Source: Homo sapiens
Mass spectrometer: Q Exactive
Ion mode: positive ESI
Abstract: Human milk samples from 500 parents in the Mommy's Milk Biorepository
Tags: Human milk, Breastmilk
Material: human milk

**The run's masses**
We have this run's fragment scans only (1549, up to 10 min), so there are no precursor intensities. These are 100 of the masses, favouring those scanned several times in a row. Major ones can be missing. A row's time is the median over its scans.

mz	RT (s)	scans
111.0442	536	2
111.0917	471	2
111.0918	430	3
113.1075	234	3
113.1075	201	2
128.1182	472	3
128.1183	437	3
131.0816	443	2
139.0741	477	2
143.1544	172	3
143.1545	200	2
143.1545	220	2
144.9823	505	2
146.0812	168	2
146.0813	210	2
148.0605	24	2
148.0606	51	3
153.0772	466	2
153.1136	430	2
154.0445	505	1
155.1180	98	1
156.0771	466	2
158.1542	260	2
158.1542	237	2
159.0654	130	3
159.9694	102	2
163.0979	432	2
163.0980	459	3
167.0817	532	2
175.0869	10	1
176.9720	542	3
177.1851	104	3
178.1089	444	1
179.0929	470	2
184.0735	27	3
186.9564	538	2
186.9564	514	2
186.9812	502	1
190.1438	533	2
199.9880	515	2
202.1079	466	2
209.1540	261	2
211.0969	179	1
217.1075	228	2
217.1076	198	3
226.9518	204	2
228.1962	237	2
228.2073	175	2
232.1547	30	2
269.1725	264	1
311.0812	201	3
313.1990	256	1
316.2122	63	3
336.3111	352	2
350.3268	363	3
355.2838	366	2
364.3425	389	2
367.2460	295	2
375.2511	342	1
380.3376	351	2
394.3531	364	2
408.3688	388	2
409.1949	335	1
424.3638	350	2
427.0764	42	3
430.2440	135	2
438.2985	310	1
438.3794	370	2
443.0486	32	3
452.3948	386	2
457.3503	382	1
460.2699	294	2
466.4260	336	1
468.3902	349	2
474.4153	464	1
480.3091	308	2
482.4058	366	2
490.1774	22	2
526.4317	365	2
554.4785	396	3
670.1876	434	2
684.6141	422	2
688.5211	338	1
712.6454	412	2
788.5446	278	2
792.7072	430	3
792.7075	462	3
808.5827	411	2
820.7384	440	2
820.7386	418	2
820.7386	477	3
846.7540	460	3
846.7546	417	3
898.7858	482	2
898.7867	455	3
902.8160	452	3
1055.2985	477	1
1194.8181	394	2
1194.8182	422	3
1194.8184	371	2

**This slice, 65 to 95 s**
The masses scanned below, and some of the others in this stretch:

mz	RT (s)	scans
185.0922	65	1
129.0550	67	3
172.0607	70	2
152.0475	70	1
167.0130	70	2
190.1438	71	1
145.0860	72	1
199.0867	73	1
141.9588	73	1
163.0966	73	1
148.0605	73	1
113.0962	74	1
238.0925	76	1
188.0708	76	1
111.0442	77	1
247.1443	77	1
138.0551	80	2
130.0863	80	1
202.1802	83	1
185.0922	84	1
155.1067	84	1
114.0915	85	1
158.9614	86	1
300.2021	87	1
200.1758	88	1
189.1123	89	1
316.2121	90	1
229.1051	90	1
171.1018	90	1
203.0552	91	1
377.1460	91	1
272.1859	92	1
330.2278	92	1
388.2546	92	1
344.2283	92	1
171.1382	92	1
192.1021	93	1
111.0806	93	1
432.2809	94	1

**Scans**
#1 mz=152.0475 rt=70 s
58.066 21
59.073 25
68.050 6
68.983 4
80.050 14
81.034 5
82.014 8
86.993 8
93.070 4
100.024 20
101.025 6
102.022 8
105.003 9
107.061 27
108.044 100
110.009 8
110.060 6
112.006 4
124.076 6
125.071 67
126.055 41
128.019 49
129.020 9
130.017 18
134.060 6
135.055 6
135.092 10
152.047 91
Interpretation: Best ion formula, uncertain: C6H11KNO+. This ion alone may not settle the call. Some main peaks are unassigned, so the spectrum may be mixed.

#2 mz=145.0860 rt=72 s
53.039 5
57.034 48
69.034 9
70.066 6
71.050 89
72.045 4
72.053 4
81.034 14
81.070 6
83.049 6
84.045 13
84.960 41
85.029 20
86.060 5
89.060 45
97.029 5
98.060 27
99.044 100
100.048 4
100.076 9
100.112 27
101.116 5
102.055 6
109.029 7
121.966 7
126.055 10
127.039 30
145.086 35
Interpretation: Ion C7H13O3+, likely [M+H]+ of C7H12O3; structure open. Confidence 0.76.
Fragment ions: 53.039: C4H5+ (C3H8O3 lost); 57.034: C3H5O+ (C4H8O2 lost); 69.034: C4H5O+ (C3H8O2 lost); 71.050: C4H7O+ (C3H6O2 lost); 81.034: C5H5O+; 81.070: C6H9+ (CH2O2 + H2O lost); 83.049: C5H7O+ (C2H6O2 lost); 85.029: C4H5O2+ (C3H8O lost); 89.060: C4H9O2+ (C3H4O lost); 97.029: C5H5O2+; 99.044: C5H7O2+ (C2H6O lost); 145.086: C7H13O3+ precursor

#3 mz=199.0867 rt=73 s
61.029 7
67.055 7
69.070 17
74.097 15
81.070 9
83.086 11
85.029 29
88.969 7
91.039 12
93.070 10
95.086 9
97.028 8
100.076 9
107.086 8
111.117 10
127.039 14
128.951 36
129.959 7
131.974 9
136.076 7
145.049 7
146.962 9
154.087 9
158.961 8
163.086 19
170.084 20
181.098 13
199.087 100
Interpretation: Fragments with one fitting formula: 111.117 C8H15+, 107.086 C8H11+, 95.086 C7H11+, 93.070 C7H9+, 83.086 C6H11+, 81.070 C6H9+, 74.097 C4H12N+, 69.070 C5H9+, 61.029 C2H5O2+.

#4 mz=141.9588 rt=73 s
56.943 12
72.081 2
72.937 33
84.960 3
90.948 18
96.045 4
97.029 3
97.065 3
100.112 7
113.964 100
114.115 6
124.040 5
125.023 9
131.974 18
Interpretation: Likely inorganic or metal-containing ion. Confidence 0.80.

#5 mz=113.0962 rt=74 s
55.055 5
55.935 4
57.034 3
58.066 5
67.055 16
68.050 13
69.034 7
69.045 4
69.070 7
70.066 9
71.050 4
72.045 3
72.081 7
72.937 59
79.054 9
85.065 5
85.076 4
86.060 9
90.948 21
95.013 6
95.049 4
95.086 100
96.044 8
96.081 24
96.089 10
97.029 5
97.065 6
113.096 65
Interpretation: Ion C7H13O+, likely [M+H]+ of C7H12O; structure open.

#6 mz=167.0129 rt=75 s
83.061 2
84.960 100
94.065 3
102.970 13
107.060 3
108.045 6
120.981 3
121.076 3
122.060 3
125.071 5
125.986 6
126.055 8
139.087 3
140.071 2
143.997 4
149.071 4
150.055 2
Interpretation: Likely calcium adduct ion: CaC5H7N2O2+. Confidence 0.65.

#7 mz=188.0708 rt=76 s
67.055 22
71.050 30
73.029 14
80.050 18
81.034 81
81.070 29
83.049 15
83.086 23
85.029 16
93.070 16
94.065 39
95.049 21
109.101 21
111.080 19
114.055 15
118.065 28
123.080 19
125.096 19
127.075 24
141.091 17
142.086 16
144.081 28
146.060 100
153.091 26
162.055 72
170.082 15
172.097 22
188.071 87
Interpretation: Ion formula C11H10NO2+; adduct and structure open.

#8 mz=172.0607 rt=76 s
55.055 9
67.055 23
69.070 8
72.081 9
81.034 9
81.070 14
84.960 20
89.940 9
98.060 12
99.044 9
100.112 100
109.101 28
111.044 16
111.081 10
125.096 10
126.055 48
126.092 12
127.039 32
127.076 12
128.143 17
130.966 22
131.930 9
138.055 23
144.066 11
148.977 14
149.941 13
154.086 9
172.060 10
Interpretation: Ion formula C7H10NO4+; adduct and structure open. A better scan would help confirm this. Some main peaks are unassigned, so the spectrum may be mixed.

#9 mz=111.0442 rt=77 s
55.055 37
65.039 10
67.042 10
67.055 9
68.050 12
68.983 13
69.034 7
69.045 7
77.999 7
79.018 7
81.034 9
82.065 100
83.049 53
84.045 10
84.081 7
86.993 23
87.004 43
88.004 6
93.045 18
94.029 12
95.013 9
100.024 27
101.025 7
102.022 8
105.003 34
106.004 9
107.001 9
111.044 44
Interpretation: Ion C6H7O2+, likely [M+H]+ of C6H6O2; structure open.

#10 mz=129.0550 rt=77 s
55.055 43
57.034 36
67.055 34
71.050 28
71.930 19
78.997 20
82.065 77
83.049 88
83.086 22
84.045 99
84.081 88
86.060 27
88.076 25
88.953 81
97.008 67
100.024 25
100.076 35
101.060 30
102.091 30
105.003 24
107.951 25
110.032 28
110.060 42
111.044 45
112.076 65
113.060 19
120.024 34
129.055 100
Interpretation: Neutral losses: H2O to 111.044, CO to 101.060, CH2O2 to 83.049, C2H2O3 to 55.055. Fragments with one fitting formula: 113.060 C6H9O2+, 111.044 C6H7O2+, 101.060 C5H9O2+, 84.045 C4H6NO+, 83.049 C5H7O+, 71.050 C4H7O+, 67.055 C5H7+.

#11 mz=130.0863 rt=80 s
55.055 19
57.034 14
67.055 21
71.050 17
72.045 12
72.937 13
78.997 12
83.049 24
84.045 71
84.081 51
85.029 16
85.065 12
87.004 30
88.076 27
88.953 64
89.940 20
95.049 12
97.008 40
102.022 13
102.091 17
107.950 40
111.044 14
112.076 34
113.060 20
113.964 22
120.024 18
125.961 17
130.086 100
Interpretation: Ion C6H12NO2+, likely [M+H]+ of C6H11NO2; structure open. Confidence 0.81.
Fragment ions: 55.055: C4H7+ (C2H5NO2 lost); 57.034: C3H5O+ (C3H7NO lost); 67.055: C5H7+ (CH5NO2 lost); 71.050: C4H7O+ (C2H5NO lost); 72.045: C3H6NO+ (C3H6O lost); 83.049: C5H7O+ (CH5NO lost); 84.045: C4H6NO+ (C2H6O lost); 84.081: C5H10N+ (CH2O2 lost); 85.029: C4H5O2+ (C2H7N lost); 85.065: C5H9O+ (CH3NO lost); 88.076: C4H10NO+ (C2H2O lost); 95.049: C6H7O+ (H2O + NH3 lost); 102.091: C5H12NO+ (CO lost); 112.076: C6H10NO+ (H2O lost); 113.060: C6H9O2+ (NH3 lost); 130.086: C6H12NO2+ precursor

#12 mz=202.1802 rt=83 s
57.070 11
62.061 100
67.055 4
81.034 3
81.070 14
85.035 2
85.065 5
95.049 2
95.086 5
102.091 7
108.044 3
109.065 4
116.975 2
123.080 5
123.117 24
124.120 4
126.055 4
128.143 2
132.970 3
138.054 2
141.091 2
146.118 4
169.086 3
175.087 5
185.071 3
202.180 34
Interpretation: Tentatively 4-Hydroxy-1-(2-hydroxyethyl)-2,2,6,6-tetramethylpiperidine, CC1(C)CC(O)CC(C)(C)N1CCO or a related isomer (C11H23NO2, [M+H]+). Confidence 0.51.
Fragment ions: 57.070: C4H9+ (C7H15NO2 lost); 62.061: C2H8NO+ (C9H16O lost); 67.055: C5H7+; 81.070: C6H9+; 85.065: C5H9O+ (C6H15NO lost); 95.086: C7H11+; 102.091: C5H12NO+ (C6H12O lost); 123.117: C9H15+; 146.118: C7H16NO2+ (C4H8 lost); 202.180: C11H24NO2+ precursor
Possible structures for C11H23NO2 [M+H]+ (probability): 4-Hydroxy-1-(2-hydroxyethyl)-2,2,6,6-tetramethylpiperidine, CC1(C)CC(O)CC(C)(C)N1CCO (0.22); N-(2-hydroxyethyl)nonanamide, CCCCCCCCC(=O)NCCO (0.07); none of these (0.71)

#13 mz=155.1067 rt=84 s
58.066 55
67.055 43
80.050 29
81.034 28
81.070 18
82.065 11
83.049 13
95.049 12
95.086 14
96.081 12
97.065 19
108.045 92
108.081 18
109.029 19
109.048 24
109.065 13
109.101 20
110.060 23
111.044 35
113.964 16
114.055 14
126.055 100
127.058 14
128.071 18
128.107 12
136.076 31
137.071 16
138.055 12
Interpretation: Ion C9H15O2+, likely [M+H]+ of C9H14O2; structure open. Some main peaks are unassigned, so the spectrum may be mixed.

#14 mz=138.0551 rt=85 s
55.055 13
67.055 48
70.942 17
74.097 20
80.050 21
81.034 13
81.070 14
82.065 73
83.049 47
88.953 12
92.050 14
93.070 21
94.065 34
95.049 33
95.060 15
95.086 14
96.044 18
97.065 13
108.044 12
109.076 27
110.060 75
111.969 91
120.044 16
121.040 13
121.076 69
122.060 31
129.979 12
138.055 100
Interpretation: Ion formula C7H8NO2+; adduct and structure open. Confidence 0.99.
Fragment ions: 55.055: C4H7+ (C3HNO2 lost); 67.055: C5H7+ (C2HNO2 lost); 80.050: C5H6N+ (C2H2O2 lost); 81.034: C5H5O+ (C2H3NO lost); 82.065: C5H8N+ (C2O2 lost); 83.049: C5H7O+ (C2HNO lost); 92.050: C6H6N+ (CH2O2 lost); 94.065: C6H8N+ (CO2 lost); 95.049: C6H7O+ (HNCO lost); 96.044: C5H6NO+ (C2H2O lost); 108.044: C6H6NO+ (CH2O lost); 110.060: C6H8NO+ (CO lost); 120.044: C7H6NO+ (H2O lost); 138.055: C7H8NO2+ precursor

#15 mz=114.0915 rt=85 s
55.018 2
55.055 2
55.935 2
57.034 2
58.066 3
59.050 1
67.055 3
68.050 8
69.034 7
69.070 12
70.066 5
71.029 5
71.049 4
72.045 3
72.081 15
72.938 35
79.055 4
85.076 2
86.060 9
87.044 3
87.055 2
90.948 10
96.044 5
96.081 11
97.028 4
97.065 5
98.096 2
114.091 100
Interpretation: Ion C6H12NO+, likely [M+H]+ of C6H11NO; structure open. Confidence 0.80.
Fragment ions: 55.018: C3H3O+ (C3H9N lost); 55.055: C4H7+ (C2H5NO lost); 57.034: C3H5O+ (C3H7N lost); 58.066: C3H8N+ (C3H4O lost); 59.050: C3H7O+ (C3H5N lost); 67.055: C5H7+ (CH5NO lost); 68.050: C4H6N+ (C2H6O lost); 69.034: C4H5O+ (C2H7N lost); 69.070: C5H9+ (CH3NO lost); 70.066: C4H8N+ (C2H4O lost); 71.049: C4H7O+ (C2H5N lost); 72.045: C3H6NO+ (C3H6 lost); 72.081: C4H10N+ (C2H2O lost); 79.055: C6H7+ (H2O + NH3 lost); 86.060: C4H8NO+ (C2H4 lost); 96.081: C6H10N+ (H2O lost); 97.065: C6H9O+ (NH3 lost); 114.091: C6H12NO+ precursor
Possible structures for C6H11NO [M+H]+ (probability): Caprolactam, OC1=NCCCCC1 (0.13); 3-iminohexan-2-one, CCCC(=N)C(C)=O (0.05); none of these (0.82)

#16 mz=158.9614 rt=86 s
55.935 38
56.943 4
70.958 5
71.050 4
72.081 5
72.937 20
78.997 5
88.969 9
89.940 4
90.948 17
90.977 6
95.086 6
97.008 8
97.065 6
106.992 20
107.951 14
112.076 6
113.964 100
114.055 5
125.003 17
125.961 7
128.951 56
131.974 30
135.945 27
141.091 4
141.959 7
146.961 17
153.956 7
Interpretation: Likely salt cluster ion. Confidence 0.80.

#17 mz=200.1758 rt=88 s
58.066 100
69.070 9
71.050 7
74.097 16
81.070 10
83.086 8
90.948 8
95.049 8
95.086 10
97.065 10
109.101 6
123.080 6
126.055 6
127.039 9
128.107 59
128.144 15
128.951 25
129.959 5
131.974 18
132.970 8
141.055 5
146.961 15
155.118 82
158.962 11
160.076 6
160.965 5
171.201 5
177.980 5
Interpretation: Ion C10H22N3O+, likely [M+NH4]+ of C10H18N2O; structure open. Confidence 0.77.
Fragment ions: 58.066: C3H8N+ (C7H14N2O lost); 69.070: C5H9+ (C5H13N3O lost); 71.050: C4H7O+ (C6H15N3 lost); 74.097: C4H12N+ (C6H10N2O lost); 81.070: C6H9+ (C4H13N3O lost); 83.086: C6H11+ (C4H11N3O lost); 95.049: C6H7O+; 95.086: C7H11+ (C3H11N3O lost); 97.065: C6H9O+ (C4H13N3 lost); 109.101: C8H13+ (C2H9N3O lost); 128.107: C7H14NO+ (C3H8N2 lost); 128.144: C8H18N+ (C2H4N2O lost); 155.118: C8H15N2O+ (C2H7N lost)

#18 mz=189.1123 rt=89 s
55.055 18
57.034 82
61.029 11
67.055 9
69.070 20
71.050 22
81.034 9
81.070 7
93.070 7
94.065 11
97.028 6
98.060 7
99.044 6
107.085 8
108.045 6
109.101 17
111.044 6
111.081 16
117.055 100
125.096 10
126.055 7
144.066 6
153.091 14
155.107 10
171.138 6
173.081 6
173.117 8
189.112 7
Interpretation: Ion C9H17O4+, likely [M+H]+ of C9H16O4; structure open. Confidence 0.73.
Fragment ions: 55.055: C4H7+ (C5H10O4 lost); 57.034: C3H5O+ (C6H12O3 lost); 61.029: C2H5O2+ (C7H12O2 lost); 67.055: C5H7+ (C4H10O4 lost); 69.070: C5H9+ (C4H8O4 lost); 71.050: C4H7O+ (C5H10O3 lost); 81.034: C5H5O+; 81.070: C6H9+ (C3H8O4 lost); 93.070: C7H9+; 97.028: C5H5O2+; 99.044: C5H7O2+ (C4H10O2 lost); 107.085: C8H11+; 109.101: C8H13+ (CH4O4 lost); 111.044: C6H7O2+; 111.081: C7H11O+ (C2H6O3 lost); 117.055: C5H9O3+ (C4H8O lost); 125.096: C8H13O+ (CH2O2 + H2O lost); 153.091: C9H13O2+ (2 H2O lost); 173.081: C8H13O4+ (CH4 lost); 189.112: C9H17O4+ precursor

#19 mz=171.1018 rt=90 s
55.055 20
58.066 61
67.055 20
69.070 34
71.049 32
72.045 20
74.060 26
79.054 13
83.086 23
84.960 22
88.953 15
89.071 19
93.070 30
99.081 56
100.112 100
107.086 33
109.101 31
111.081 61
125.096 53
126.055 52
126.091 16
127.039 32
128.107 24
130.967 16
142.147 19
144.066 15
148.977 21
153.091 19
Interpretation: Ion C9H15O3+, likely [M+H]+ of C9H14O3; structure open. Confidence 0.76.
Fragment ions: 55.055: C4H7+ (C5H8O3 lost); 67.055: C5H7+ (C4H8O3 lost); 69.070: C5H9+ (C4H6O3 lost); 71.049: C4H7O+ (C5H8O2 lost); 79.054: C6H7+ (C3H8O3 lost); 83.086: C6H11+ (C3H4O3 lost); 93.070: C7H9+ (C2H6O3 lost); 99.081: C6H11O+ (C3H4O2 lost); 107.086: C8H11+ (CH2O2 + H2O lost); 109.101: C8H13+ (CH2O3 lost); 111.081: C7H11O+ (C2H4O2 lost); 125.096: C8H13O+ (CH2O2 lost); 127.039: C6H7O3+ (C3H8 lost); 153.091: C9H13O2+ (H2O lost)

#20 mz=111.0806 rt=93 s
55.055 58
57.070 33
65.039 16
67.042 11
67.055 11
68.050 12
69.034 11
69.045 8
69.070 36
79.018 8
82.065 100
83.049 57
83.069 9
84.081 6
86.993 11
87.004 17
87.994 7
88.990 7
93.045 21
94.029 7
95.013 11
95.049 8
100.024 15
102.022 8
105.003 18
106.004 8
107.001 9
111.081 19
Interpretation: Ion C7H11O+, likely [M+H]+ of C7H10O; structure open. Confidence 0.85.
Fragment ions: 55.055: C4H7+ (C3H4O lost); 57.070: C4H9+ (C3H2O lost); 65.039: C5H5+ (C2H6O lost); 67.055: C5H7+ (C2H4O lost); 69.034: C4H5O+ (C3H6 lost); 69.070: C5H9+ (C2H2O lost); 83.049: C5H7O+ (C2H4 lost); 95.049: C6H7O+ (CH4 lost); 111.081: C7H11O+ precursor

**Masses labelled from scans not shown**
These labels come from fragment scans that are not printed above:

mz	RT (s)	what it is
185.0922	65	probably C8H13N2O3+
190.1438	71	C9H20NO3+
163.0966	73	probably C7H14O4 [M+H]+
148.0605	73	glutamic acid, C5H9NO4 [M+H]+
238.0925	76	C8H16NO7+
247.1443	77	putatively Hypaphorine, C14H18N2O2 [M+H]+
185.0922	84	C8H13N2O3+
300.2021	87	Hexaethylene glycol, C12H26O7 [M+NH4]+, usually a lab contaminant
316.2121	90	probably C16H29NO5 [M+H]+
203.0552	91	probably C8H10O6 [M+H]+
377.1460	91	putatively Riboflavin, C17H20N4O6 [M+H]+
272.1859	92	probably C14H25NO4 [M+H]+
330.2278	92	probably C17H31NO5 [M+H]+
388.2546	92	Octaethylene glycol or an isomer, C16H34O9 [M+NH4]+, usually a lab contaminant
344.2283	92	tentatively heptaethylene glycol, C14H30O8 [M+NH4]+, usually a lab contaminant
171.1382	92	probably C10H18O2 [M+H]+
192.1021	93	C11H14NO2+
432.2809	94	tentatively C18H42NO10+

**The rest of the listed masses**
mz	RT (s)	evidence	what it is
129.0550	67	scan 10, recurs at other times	unknown (perhaps background, or a peak's tail)
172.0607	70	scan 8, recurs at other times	probably C7H10NO4+ (the spectrum may be mixed) (perhaps background, or a peak's tail)
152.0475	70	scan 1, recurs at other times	tentatively C6H11KNO+ (the spectrum may be mixed) (perhaps background, or a peak's tail)
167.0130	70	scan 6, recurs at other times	probably a calcium adduct ion (perhaps background, or a peak's tail)
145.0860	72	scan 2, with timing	probably [M+H-H2O]+ of the molecule that gives 163.0966 (C7H14O4)
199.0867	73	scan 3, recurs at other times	unknown (perhaps background, or a peak's tail)
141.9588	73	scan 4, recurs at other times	probably an inorganic or metal-containing ion (perhaps background, or a peak's tail)
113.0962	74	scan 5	probably C7H12O [M+H]+
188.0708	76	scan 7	probably C11H10NO2+
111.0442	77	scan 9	probably C6H6O2 [M+H]+
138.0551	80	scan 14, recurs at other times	C7H8NO2+ (perhaps background, or a peak's tail)
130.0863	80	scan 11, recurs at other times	probably C6H11NO2 [M+H]+ (perhaps background, or a peak's tail)
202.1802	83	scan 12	tentatively 4-Hydroxy-1-(2-hydroxyethyl)-2,2,6,6-tetramethylpiperidine or an isomer, C11H23NO2 [M+H]+, usually a lab contaminant
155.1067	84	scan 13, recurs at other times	probably C9H14O2 [M+H]+ (the spectrum may be mixed) (perhaps background, or a peak's tail)
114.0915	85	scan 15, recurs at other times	probably C6H11NO [M+H]+ (perhaps background, or a peak's tail)
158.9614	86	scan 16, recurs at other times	probably a salt cluster ion (perhaps background, or a peak's tail)
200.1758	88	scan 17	probably C10H18N2O [M+NH4]+
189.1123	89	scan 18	probably C9H16O4 [M+H]+
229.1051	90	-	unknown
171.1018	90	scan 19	probably C9H14O3 [M+H]+
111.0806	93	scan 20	probably C7H10O [M+H]+

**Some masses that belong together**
- At 73 s, 2 masses probably come from one molecule, C7H14O4: 163.0966 [M+H]+ and 145.0860 [M+H-H2O]+.